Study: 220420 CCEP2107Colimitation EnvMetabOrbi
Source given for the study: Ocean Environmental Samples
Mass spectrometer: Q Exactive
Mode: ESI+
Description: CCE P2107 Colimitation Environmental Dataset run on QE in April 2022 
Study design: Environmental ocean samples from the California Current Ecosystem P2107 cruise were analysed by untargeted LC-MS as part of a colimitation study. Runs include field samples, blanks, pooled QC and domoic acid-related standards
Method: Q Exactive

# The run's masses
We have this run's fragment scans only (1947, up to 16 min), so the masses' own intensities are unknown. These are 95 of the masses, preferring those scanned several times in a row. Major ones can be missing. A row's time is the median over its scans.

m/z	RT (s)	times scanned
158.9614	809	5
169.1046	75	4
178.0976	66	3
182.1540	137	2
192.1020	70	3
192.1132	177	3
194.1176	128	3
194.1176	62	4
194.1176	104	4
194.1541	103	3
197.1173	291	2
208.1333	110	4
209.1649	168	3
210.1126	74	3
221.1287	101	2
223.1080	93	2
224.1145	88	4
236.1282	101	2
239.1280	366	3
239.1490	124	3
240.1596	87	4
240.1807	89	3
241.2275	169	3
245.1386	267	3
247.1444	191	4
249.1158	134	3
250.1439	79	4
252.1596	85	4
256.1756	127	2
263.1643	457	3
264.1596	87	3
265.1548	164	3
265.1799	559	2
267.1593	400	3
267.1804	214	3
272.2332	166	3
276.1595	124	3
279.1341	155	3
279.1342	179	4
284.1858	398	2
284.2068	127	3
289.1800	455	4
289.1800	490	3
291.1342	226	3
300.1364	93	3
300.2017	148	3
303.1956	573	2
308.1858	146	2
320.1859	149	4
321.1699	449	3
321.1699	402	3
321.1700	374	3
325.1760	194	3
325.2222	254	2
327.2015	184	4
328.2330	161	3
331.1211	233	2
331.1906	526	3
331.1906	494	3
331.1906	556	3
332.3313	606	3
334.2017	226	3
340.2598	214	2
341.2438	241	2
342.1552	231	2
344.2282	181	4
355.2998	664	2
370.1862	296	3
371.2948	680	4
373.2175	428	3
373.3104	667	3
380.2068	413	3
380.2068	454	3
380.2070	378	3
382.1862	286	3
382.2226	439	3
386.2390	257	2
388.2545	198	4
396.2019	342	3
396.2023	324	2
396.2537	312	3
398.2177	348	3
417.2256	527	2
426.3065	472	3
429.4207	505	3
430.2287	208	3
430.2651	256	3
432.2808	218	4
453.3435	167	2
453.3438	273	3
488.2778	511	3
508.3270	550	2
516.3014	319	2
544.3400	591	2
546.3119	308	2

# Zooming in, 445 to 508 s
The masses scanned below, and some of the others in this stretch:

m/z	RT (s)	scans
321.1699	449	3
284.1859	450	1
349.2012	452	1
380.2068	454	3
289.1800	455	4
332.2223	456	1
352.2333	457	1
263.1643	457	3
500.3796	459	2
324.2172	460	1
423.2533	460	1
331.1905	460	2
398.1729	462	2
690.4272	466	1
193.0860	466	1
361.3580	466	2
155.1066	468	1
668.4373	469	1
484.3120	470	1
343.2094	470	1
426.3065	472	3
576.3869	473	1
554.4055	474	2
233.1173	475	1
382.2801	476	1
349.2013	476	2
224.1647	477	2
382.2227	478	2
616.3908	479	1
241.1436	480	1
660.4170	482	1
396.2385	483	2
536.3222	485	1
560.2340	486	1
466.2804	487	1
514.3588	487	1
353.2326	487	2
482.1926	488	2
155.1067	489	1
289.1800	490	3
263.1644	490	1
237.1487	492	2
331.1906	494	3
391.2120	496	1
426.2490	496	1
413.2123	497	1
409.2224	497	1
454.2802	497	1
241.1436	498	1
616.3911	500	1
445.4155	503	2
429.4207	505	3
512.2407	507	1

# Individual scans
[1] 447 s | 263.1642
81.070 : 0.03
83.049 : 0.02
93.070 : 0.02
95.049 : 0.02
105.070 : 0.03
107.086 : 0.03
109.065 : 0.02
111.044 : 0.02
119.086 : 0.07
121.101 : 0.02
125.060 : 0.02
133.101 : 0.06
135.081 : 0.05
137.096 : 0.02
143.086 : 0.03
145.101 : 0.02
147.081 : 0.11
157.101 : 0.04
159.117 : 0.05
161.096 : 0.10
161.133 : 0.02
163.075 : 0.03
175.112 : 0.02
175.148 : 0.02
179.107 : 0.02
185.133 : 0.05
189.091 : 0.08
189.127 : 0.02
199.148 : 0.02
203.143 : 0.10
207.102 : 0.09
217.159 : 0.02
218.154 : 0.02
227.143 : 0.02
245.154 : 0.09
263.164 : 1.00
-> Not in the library, but it fragments like Terrecyclic Acid (C=C1C(=O)CC2C3CCC(C(=O)O)C12CC3(C)C) offset by +14.0157 = +CH2. (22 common, 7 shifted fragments) Formula C16H22O3, [M+H]+. The formula is firmer than the structure.
Fragment ions:
93.070 C7H9+
105.070 C8H9+
107.086 C8H11+
109.065 C7H9O+
119.086 C9H11+
133.101 C10H13+
137.096 C9H13O+
143.086 C11H11+
145.101 C11H13+
147.081 C10H11O+
157.101 C12H13+
159.117 C12H15+
161.096 C11H13O+
161.133 C12H17+
175.112 C12H15O+ (C4H8O2 lost)
175.148 C13H19+ (C3H4O3 lost)
179.107 C11H15O2+ (C5H8O lost)
185.133 C14H17+ (C2H6O3 lost)
189.091 C12H13O2+ (C4H10O lost)
189.127 C13H17O+ (C3H6O2 lost)
199.148 C15H19+ (CH2O2 + H2O lost)
203.143 C14H19O+ (C2H4O2 lost)
207.102 C12H15O3+ (C4H8 lost)
217.159 C15H21O+ (CH2O2 lost)
227.143 C16H19O+ (2 H2O lost)
245.154 C16H21O2+ (H2O lost)
263.164 precursor

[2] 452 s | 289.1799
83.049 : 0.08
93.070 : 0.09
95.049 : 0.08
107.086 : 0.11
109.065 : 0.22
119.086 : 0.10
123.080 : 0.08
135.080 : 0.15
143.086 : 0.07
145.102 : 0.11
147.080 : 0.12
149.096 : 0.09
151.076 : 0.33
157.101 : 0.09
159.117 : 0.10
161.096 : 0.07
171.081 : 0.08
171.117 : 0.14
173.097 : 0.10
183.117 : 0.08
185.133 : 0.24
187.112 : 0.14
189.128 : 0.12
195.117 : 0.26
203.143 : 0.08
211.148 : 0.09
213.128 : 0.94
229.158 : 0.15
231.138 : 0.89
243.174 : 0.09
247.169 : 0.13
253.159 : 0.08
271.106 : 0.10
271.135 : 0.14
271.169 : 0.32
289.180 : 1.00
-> Composition C18H25O3+; not identified further.
Fragment ions:
83.049 C5H7O+
93.070 C7H9+
95.049 C6H7O+
107.086 C8H11+
109.065 C7H9O+
119.086 C9H11+
123.080 C8H11O+
135.080 C9H11O+
143.086 C11H11+
145.102 C11H13+
147.080 C10H11O+
149.096 C10H13O+
151.076 C9H11O2+
157.101 C12H13+
159.117 C12H15+
161.096 C11H13O+
171.081 C12H11O+
171.117 C13H15+
173.097 C12H13O+
183.117 C14H15+
185.133 C14H17+
187.112 C13H15O+
189.128 C13H17O+
195.117 C15H15+
203.143 C14H19O+ (C4H6O2 lost)
211.148 C16H19+ (C2H6O3 lost)
213.128 C15H17O+ (C3H8O2 lost)
229.158 C16H21O+ (C2H4O2 lost)
231.138 C15H19O2+ (C3H6O lost)
243.174 C17H23O+ (CH2O2 lost)
247.169 C16H23O2+ (C2H2O lost)
253.159 C18H21O+ (2 H2O lost)
271.169 C18H23O2+ (H2O lost)
289.180 precursor

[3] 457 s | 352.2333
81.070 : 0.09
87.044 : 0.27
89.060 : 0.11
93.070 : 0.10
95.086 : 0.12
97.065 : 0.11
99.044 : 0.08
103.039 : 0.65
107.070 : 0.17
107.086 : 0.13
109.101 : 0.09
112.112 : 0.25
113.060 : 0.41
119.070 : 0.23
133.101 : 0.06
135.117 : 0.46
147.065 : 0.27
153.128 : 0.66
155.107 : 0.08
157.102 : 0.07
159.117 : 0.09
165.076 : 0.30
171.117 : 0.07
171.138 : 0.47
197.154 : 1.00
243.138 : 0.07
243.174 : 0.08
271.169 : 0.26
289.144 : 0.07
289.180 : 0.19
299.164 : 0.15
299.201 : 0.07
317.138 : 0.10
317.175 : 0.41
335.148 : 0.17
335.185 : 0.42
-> Low-mass fragments fit 171.138 C10H19O2+, 165.076 C6H13O5+, 147.065 C6H11O4+, 135.117 C10H15+, 133.101 C10H13+, 119.070 C5H11O3+, 113.060 C6H9O2+, 112.112 C7H14N+, 109.101 C8H13+, 107.086 C8H11+, 107.070 C4H11O3+, 103.039 C4H7O3+, 99.044 C5H7O2+, 97.065 C6H9O+, 95.086 C7H11+, 93.070 C7H9+, 89.060 C4H9O2+, 87.044 C4H7O2+, 81.070 C6H9+. Ranked ion formulas (unconfirmed): C16H34NO7+ 0.17.

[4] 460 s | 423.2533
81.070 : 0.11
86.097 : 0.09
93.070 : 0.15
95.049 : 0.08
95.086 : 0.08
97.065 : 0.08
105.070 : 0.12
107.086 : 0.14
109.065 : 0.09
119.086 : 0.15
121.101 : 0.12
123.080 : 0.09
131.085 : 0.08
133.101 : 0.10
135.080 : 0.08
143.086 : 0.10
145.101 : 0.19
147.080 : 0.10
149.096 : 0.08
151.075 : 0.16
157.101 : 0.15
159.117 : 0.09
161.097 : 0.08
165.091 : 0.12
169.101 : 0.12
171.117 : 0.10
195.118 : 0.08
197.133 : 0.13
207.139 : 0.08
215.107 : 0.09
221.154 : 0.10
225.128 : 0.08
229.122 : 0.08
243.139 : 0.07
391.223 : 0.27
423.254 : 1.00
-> Low-mass fragments fit 171.117 C13H15+, 169.101 C13H13+, 165.091 C10H13O2+, 159.117 C12H15+, 157.101 C12H13+, 151.075 C9H11O2+, 149.096 C10H13O+, 147.080 C10H11O+, 145.101 C11H13+, 143.086 C11H11+, 135.080 C9H11O+, 133.101 C10H13+, 131.085 C10H11+, 123.080 C8H11O+, 119.086 C9H11+, 109.065 C7H9O+, 107.086 C8H11+, 105.070 C8H9+, 97.065 C6H9O+, 95.086 C7H11+, 95.049 C6H7O+, 93.070 C7H9+, 86.097 C5H12N+, 81.070 C6H9+.

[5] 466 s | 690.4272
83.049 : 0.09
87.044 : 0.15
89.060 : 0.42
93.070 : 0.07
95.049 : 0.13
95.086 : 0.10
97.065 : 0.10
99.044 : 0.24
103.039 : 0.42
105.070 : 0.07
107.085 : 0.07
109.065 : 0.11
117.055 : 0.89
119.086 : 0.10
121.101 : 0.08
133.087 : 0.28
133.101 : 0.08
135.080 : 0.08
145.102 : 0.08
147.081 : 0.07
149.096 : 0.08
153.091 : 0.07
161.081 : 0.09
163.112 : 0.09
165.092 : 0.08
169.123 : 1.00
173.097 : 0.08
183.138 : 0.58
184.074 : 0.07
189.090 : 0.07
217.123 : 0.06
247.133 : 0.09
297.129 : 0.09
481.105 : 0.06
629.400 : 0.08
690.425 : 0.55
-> Low-mass fragments fit 169.123 C10H17O2+, 163.112 C11H15O+, 161.081 C7H13O4+, 145.102 C11H13+, 135.080 C9H11O+, 133.101 C10H13+, 119.086 C9H11+, 117.055 C5H9O3+, 109.065 C7H9O+, 107.085 C8H11+, 105.070 C8H9+, 103.039 C4H7O3+, 99.044 C5H7O2+, 97.065 C6H9O+, 95.086 C7H11+, 95.049 C6H7O+, 93.070 C7H9+, 89.060 C4H9O2+, 87.044 C4H7O2+, 83.049 C5H7O+.

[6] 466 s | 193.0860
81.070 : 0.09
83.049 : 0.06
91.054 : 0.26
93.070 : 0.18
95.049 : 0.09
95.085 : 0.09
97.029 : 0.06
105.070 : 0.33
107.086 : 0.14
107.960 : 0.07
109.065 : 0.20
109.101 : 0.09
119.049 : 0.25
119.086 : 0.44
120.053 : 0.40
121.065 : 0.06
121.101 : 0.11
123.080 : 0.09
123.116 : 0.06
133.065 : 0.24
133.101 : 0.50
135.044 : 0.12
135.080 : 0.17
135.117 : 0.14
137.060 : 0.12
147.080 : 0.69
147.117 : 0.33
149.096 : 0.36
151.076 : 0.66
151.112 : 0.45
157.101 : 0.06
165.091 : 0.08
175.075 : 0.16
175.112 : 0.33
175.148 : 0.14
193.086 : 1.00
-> Composition C11H13O3+; not identified further.
Fragment ions:
81.070 C6H9+
83.049 C5H7O+
91.054 C7H7+
93.070 C7H9+
95.049 C6H7O+ (C5H6O2 lost)
95.085 C7H11+ (C4H2O3 lost)
97.029 C5H5O2+ (C6H8O lost)
105.070 C8H9+ (C3H4O3 lost)
107.086 C8H11+ (C3H2O3 lost)
109.065 C7H9O+ (C4H4O2 lost)
109.101 C8H13+ (C3O3 lost)
119.049 C8H7O+ (C3H6O2 lost)
119.086 C9H11+ (C2H2O3 lost)
121.065 C8H9O+ (C3H4O2 lost)
123.080 C8H11O+ (C3H2O2 lost)
133.065 C9H9O+ (C2H4O2 lost)
135.044 C8H7O2+ (C3H6O lost)
135.080 C9H11O+ (C2H2O2 lost)
137.060 C8H9O2+ (C3H4O lost)
147.080 C10H11O+ (CH2O2 lost)
149.096 C10H13O+ (CO2 lost)
151.076 C9H11O2+ (C2H2O lost)
165.091 C10H13O2+ (CO lost)
175.075 C11H11O2+ (H2O lost)
193.086 precursor

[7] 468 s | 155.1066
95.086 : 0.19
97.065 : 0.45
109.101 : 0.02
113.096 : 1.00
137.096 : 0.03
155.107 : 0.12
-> Composition C9H15O2+; not identified further.
Fragment ions:
95.086 C7H11+ (C2H4O2 lost)
97.065 C6H9O+ (C3H6O lost)
113.096 C7H13O+ (C2H2O lost)
155.107 precursor

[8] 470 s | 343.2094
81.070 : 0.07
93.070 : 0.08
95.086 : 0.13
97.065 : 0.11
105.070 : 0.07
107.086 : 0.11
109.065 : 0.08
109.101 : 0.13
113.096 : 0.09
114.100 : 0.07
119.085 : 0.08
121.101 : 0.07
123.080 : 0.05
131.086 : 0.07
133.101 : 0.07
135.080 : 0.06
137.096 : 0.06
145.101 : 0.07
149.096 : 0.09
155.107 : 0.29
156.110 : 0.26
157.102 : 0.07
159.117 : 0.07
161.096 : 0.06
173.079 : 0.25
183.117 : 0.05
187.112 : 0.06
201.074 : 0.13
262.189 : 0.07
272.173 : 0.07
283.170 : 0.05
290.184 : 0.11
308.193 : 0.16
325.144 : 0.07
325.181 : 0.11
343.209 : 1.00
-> Ion C16H32NaO6+, likely [M+Na]+ of C16H32O6; structure open. This ion alone may not settle the call.
Fragment ions:
81.070 C6H9+
93.070 C7H9+
95.086 C7H11+
97.065 C6H9O+
105.070 C8H9+
107.086 C8H11+
109.065 C7H9O+
109.101 C8H13+
113.096 C7H13O+
119.085 C9H11+
123.080 C8H11O+
131.086 C10H11+
133.101 C10H13+
135.080 C9H11O+
137.096 C9H13O+
145.101 C11H13+
149.096 C10H13O+
155.107 C9H15O2+
157.102 C12H13+
159.117 C12H15+
161.096 C11H13O+
173.079 C6H14NaO4+
183.117 C14H15+
187.112 C13H15O+
201.074 C7H14NaO5+
343.209 precursor

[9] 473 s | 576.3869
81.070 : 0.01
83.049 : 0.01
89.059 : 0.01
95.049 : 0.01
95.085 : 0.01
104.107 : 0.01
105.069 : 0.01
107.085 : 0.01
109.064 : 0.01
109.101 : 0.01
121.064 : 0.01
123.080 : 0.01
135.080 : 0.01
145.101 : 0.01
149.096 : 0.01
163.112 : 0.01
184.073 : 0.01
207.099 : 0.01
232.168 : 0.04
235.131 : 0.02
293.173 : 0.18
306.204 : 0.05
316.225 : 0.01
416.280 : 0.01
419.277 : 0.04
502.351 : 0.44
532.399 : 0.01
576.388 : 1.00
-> Ion C31H55NNaO7+, likely [M+Na]+ of C31H55NO7; structure open.
Fragment ions:
232.168 C13H23NNaO+
293.173 C15H26NaO4+
306.204 C16H29NNaO3+
419.277 C23H40NaO5+
502.351 C28H49NNaO5+ (C3H6O2 lost)
576.388 precursor
Ranked candidates for C31H55NO7 [M+Na]+:
CCC(=O)OC(CC(OC)C(C)CCC(OC(=O)C1CCCC1)C(C)C(OC)C(C)C=CN(C)C=O)C(C)C (6%)
CCC(=O)OC(CC(OC)C(C)CCC(OC(=O)C(C)C)C(C)C(OC)C(C)C=CN1CCCC1=O)C(C)C (4%)
not listed (90%)

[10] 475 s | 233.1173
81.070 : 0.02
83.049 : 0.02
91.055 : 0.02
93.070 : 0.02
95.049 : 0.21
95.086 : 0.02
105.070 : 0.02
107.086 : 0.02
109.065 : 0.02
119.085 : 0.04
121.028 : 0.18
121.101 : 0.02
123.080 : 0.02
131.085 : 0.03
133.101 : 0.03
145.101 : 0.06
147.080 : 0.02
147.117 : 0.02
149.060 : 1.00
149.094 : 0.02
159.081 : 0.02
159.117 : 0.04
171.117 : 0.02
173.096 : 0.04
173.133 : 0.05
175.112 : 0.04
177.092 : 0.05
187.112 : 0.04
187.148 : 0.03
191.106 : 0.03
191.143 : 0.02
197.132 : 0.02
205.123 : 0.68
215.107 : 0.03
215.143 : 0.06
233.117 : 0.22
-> Composition C14H17O3+; not identified further.
Fragment ions:
95.049 C6H7O+
121.028 C7H5O2+
145.101 C11H13+ (C3H4O3 lost)
149.060 C9H9O2+ (C5H8O lost)
159.117 C12H15+ (C2H2O3 lost)
173.096 C12H13O+ (C2H4O2 lost)
177.092 C11H13O2+ (C3H4O lost)
205.123 C13H17O2+ (CO lost)
233.117 precursor

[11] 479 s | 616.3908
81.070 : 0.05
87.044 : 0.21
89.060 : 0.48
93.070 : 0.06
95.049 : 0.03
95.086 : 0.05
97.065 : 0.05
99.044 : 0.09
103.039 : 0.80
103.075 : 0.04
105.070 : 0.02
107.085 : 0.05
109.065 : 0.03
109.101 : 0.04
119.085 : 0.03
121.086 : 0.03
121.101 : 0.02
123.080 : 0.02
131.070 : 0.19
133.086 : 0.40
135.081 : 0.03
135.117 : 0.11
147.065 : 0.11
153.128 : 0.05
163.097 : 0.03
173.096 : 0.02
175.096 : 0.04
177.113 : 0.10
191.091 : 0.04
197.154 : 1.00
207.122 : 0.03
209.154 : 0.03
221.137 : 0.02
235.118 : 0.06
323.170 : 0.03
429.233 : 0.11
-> Ion C28H58NO13+, likely [M+NH4]+ of C28H54O13; structure open.
Fragment ions:
81.070 C6H9+
87.044 C4H7O2+
89.060 C4H9O2+
93.070 C7H9+
95.086 C7H11+
97.065 C6H9O+
99.044 C5H7O2+
103.039 C4H7O3+
103.075 C5H11O2+
107.085 C8H11+
131.070 C6H11O3+
133.086 C6H13O3+
135.117 C10H15+
147.065 C6H11O4+
153.128 C10H17O+
177.113 C8H17O4+
191.091 C8H15O5+
197.154 C12H21O2+
235.118 C10H19O6+
429.233 C18H37O11+

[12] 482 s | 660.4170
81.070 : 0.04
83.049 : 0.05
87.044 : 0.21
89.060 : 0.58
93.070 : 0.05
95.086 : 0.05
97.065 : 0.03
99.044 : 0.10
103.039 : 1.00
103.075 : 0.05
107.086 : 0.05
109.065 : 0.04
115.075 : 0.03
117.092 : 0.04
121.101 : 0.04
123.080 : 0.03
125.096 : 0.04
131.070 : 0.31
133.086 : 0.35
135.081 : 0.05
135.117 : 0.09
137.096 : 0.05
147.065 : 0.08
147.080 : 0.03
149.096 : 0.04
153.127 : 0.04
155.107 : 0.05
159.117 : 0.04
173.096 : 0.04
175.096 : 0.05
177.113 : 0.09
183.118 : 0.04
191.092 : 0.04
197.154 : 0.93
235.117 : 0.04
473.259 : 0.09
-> Ion C30H62NO14+, likely [M+NH4]+ of C30H58O14; structure open.
Fragment ions:
83.049 C5H7O+
87.044 C4H7O2+
89.060 C4H9O2+
93.070 C7H9+
95.086 C7H11+
99.044 C5H7O2+
103.039 C4H7O3+
103.075 C5H11O2+
107.086 C8H11+
117.092 C6H13O2+
125.096 C8H13O+
131.070 C6H11O3+
133.086 C6H13O3+
135.081 C9H11O+
135.117 C10H15+
137.096 C9H13O+
147.065 C6H11O4+
149.096 C10H13O+
155.107 C9H15O2+
175.096 C8H15O4+
177.113 C8H17O4+
197.154 C12H21O2+
473.259 C20H41O12+

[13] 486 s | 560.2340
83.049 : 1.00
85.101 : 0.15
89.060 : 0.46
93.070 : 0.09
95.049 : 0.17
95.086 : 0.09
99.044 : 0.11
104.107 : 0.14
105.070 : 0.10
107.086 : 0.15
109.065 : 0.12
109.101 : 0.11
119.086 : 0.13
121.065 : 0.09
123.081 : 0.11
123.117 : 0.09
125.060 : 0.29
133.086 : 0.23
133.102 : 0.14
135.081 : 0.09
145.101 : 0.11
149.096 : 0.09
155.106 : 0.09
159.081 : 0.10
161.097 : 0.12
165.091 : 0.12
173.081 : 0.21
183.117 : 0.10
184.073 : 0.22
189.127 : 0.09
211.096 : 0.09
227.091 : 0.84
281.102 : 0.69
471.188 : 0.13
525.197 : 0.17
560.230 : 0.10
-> Tentative composition C25H38NO13+.
Fragment ions:
83.049 C5H7O+
85.101 C6H13+
89.060 C4H9O2+
93.070 C7H9+
95.049 C6H7O+
95.086 C7H11+
99.044 C5H7O2+
105.070 C8H9+
107.086 C8H11+
109.065 C7H9O+
109.101 C8H13+
119.086 C9H11+
121.065 C8H9O+
123.081 C8H11O+
123.117 C9H15+
125.060 C7H9O2+
133.086 C6H13O3+
133.102 C10H13+
135.081 C9H11O+
145.101 C11H13+
149.096 C10H13O+
155.106 C9H15O2+
159.081 C11H11O+
161.097 C11H13O+
165.091 C10H13O2+
173.081 C8H13O4+
183.117 C14H15+
189.127 C13H17O+
211.096 C11H15O4+
227.091 C11H15O5+
281.102 C14H17O6+
471.188 C22H31O11+ (C3H7NO2 lost)
525.197 C25H33O12+ (H2O + NH3 lost)
560.230 precursor

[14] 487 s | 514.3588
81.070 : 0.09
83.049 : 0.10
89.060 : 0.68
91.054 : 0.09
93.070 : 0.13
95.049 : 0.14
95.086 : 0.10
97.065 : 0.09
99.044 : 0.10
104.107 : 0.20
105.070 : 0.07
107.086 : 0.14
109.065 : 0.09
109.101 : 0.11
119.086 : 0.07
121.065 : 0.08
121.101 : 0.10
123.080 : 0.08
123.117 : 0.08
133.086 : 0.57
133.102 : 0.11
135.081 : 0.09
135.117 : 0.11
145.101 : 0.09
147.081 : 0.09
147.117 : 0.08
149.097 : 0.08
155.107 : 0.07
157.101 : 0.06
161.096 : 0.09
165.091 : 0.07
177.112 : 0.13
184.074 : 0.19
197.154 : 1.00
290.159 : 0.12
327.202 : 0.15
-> Composition C24H52NO10+; not identified further.
Fragment ions:
81.070 C6H9+
83.049 C5H7O+
89.060 C4H9O2+
91.054 C7H7+
93.070 C7H9+
95.049 C6H7O+
95.086 C7H11+
97.065 C6H9O+
99.044 C5H7O2+
105.070 C8H9+
107.086 C8H11+
109.065 C7H9O+
109.101 C8H13+
119.086 C9H11+
121.065 C8H9O+
123.080 C8H11O+
123.117 C9H15+
133.086 C6H13O3+
133.102 C10H13+
135.081 C9H11O+
135.117 C10H15+
145.101 C11H13+
147.081 C10H11O+
147.117 C11H15+
149.097 C10H13O+
155.107 C9H15O2+
157.101 C12H13+
161.096 C11H13O+
165.091 C10H13O2+
177.112 C8H17O4+
197.154 C12H21O2+
327.202 C14H31O8+

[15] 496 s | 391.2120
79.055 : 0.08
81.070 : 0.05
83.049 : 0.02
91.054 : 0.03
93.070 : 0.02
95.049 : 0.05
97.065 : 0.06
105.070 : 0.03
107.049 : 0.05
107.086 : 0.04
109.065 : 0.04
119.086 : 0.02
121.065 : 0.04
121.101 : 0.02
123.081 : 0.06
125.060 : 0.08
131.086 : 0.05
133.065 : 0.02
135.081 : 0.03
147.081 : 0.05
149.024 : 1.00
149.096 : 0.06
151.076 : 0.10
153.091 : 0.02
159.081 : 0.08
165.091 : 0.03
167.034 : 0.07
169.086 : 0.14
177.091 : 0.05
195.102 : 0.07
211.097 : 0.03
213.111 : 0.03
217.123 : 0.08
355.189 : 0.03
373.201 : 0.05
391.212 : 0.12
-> Composition C22H31O6+; not identified further.
Fragment ions:
79.055 C6H7+
81.070 C6H9+
95.049 C6H7O+
97.065 C6H9O+
107.049 C7H7O+
107.086 C8H11+
109.065 C7H9O+
121.065 C8H9O+
123.081 C8H11O+
125.060 C7H9O2+
131.086 C10H11+
147.081 C10H11O+
149.024 C8H5O3+
149.096 C10H13O+
151.076 C9H11O2+
159.081 C11H11O+
167.034 C8H7O4+
169.086 C9H13O3+
177.091 C11H13O2+
195.102 C11H15O3+
217.123 C14H17O2+
373.201 C22H29O5+ (H2O lost)
391.212 precursor

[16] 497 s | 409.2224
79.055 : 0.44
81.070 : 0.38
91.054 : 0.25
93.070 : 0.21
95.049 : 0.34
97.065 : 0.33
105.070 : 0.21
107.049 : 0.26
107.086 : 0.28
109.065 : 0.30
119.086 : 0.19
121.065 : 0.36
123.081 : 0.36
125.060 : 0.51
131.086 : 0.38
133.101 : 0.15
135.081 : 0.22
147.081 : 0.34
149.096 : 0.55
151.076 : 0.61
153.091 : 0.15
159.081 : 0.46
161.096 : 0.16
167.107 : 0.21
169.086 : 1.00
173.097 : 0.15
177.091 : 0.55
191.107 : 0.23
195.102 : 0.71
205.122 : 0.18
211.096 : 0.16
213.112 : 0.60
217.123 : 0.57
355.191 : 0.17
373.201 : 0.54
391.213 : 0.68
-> Composition C22H33O7+; not identified further.
Fragment ions:
79.055 C6H7+
81.070 C6H9+
91.054 C7H7+
93.070 C7H9+
95.049 C6H7O+
97.065 C6H9O+
105.070 C8H9+
107.049 C7H7O+
107.086 C8H11+
109.065 C7H9O+
119.086 C9H11+
121.065 C8H9O+
123.081 C8H11O+
125.060 C7H9O2+
131.086 C10H11+
133.101 C10H13+
135.081 C9H11O+
147.081 C10H11O+
149.096 C10H13O+
151.076 C9H11O2+
153.091 C9H13O2+
159.081 C11H11O+
161.096 C11H13O+
167.107 C10H15O2+
169.086 C9H13O3+
173.097 C12H13O+
177.091 C11H13O2+
191.107 C12H15O2+
195.102 C11H15O3+
205.122 C13H17O2+
213.112 C11H17O4+
217.123 C14H17O2+
355.191 C22H27O4+ (3 H2O lost)
373.201 C22H29O5+ (2 H2O lost)
391.213 C22H31O6+ (H2O lost)

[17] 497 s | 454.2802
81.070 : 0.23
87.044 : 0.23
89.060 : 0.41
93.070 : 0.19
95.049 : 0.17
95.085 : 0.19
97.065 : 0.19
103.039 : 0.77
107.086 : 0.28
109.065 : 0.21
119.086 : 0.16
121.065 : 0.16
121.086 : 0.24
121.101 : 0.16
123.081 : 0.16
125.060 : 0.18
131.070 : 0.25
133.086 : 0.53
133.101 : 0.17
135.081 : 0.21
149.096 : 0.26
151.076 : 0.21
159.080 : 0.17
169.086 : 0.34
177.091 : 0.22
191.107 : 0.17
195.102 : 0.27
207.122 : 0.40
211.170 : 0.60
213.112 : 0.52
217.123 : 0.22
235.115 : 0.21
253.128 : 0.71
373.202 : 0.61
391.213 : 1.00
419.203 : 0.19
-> Composition C24H40NO7+; not identified further.
Fragment ions:
81.070 C6H9+
87.044 C4H7O2+
93.070 C7H9+
95.049 C6H7O+
95.085 C7H11+
97.065 C6H9O+
103.039 C4H7O3+
107.086 C8H11+
109.065 C7H9O+
119.086 C9H11+
121.065 C8H9O+
123.081 C8H11O+
125.060 C7H9O2+
131.070 C6H11O3+
133.101 C10H13+
135.081 C9H11O+
149.096 C10H13O+
151.076 C9H11O2+
159.080 C11H11O+
169.086 C9H13O3+
177.091 C11H13O2+
191.107 C12H15O2+
195.102 C11H15O3+
207.122 C9H19O5+
211.170 C13H23O2+
213.112 C11H17O4+
217.123 C14H17O2+
253.128 C10H21O7+
373.202 C22H29O5+
391.213 C22H31O6+

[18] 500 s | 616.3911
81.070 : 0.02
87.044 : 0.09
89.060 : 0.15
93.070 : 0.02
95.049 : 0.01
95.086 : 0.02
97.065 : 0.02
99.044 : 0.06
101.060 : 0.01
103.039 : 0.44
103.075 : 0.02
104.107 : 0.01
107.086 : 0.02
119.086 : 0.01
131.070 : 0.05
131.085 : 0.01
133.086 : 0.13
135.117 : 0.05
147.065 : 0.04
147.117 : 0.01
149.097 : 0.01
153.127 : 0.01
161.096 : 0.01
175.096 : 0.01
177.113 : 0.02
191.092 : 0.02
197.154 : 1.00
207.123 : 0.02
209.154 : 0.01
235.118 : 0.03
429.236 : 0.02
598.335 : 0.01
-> Ion C28H58NO13+, likely [M+NH4]+ of C28H54O13; structure open.
Fragment ions:
87.044 C4H7O2+
89.060 C4H9O2+
99.044 C5H7O2+
103.039 C4H7O3+
131.070 C6H11O3+
133.086 C6H13O3+
135.117 C10H15+
147.065 C6H11O4+
197.154 C12H21O2+

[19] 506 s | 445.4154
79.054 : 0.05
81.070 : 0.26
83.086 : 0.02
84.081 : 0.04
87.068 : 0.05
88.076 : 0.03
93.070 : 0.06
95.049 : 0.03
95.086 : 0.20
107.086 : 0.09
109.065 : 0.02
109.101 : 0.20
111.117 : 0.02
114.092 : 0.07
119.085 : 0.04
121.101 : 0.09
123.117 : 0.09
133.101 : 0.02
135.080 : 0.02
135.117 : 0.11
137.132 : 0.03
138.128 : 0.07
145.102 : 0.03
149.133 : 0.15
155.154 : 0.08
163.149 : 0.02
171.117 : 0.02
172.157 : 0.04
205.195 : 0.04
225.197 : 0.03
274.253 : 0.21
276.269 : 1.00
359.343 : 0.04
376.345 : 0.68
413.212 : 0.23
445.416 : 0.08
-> Composition C29H53N2O+; not identified further.
Fragment ions:
79.054 C6H7+
81.070 C6H9+
84.081 C5H10N+
93.070 C7H9+
95.086 C7H11+
107.086 C8H11+
109.101 C8H13+
114.092 C6H12NO+
123.117 C9H15+
135.117 C10H15+
138.128 C9H16N+
149.133 C11H17+
155.154 C9H19N2+
205.195 C15H25+
274.253 C19H32N+
276.269 C19H34N+
376.345 C24H44N2O+•
445.416 precursor

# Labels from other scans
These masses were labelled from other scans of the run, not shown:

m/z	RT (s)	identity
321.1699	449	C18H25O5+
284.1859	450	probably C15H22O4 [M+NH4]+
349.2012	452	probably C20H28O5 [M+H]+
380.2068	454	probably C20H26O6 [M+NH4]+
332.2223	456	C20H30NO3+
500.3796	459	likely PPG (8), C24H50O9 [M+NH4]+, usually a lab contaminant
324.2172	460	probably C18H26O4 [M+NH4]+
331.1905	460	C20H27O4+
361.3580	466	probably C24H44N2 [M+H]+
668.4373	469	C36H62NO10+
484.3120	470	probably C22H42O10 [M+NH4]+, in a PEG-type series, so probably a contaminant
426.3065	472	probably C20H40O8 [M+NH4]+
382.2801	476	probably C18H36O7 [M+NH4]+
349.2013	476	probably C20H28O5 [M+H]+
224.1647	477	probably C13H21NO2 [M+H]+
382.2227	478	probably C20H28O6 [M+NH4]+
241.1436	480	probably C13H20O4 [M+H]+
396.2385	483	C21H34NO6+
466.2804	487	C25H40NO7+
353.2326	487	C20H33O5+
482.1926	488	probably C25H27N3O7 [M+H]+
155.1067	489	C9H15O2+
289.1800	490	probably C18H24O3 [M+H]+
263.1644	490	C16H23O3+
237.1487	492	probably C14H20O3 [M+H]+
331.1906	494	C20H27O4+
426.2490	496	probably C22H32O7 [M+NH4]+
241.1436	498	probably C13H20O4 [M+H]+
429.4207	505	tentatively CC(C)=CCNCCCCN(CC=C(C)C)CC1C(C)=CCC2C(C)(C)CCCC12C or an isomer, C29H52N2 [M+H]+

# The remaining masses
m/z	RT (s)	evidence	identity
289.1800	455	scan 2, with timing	probably [M+H-H2O]+ of the molecule that gives 324.2172 (C18H26O4)
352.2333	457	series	probably an ethoxylated polymer, in a series with steps of C2H4O
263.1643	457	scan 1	probably C16H22O3 [M+H]+
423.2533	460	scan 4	no label
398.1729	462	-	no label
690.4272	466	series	probably an ethoxylated polymer, in a series with steps of C2H4O
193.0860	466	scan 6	C11H13O3+
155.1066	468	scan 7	C9H15O2+
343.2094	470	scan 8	probably C16H32O6 [M+Na]+
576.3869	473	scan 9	probably C31H55NO7 [M+Na]+
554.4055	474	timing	probably [M+H]+ of the molecule that gives 576.3869 (C31H55NO7)
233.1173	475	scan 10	C14H17O3+
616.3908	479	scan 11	probably C28H54O13 [M+NH4]+, in a PEG-type series, so probably a contaminant
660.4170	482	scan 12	probably C30H58O14 [M+NH4]+, in a PEG-type series, so probably a contaminant
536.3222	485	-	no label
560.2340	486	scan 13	tentatively C25H38NO13+
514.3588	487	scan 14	C24H52NO10+
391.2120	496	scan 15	C22H31O6+
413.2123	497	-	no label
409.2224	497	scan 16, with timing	probably [M+H]+ of the molecule that gives 426.2490 (C22H32O7)
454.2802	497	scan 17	C24H40NO7+
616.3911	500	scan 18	probably C28H54O13 [M+NH4]+, in a PEG-type series, so probably a contaminant
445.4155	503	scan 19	C29H53N2O+
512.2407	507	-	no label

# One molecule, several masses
- At 460 s, 2 masses probably come from one molecule, C18H26O4: 324.2172 [M+NH4]+ and 289.1800 [M+H-H2O]+.
- At 473 s, 2 masses probably come from one molecule, C31H55NO7: 576.3869 [M+Na]+ and 554.4055 [M+H]+.
- At 496 s, 2 masses probably come from one molecule, C22H32O7: 426.2490 [M+NH4]+ and 409.2224 [M+H]+.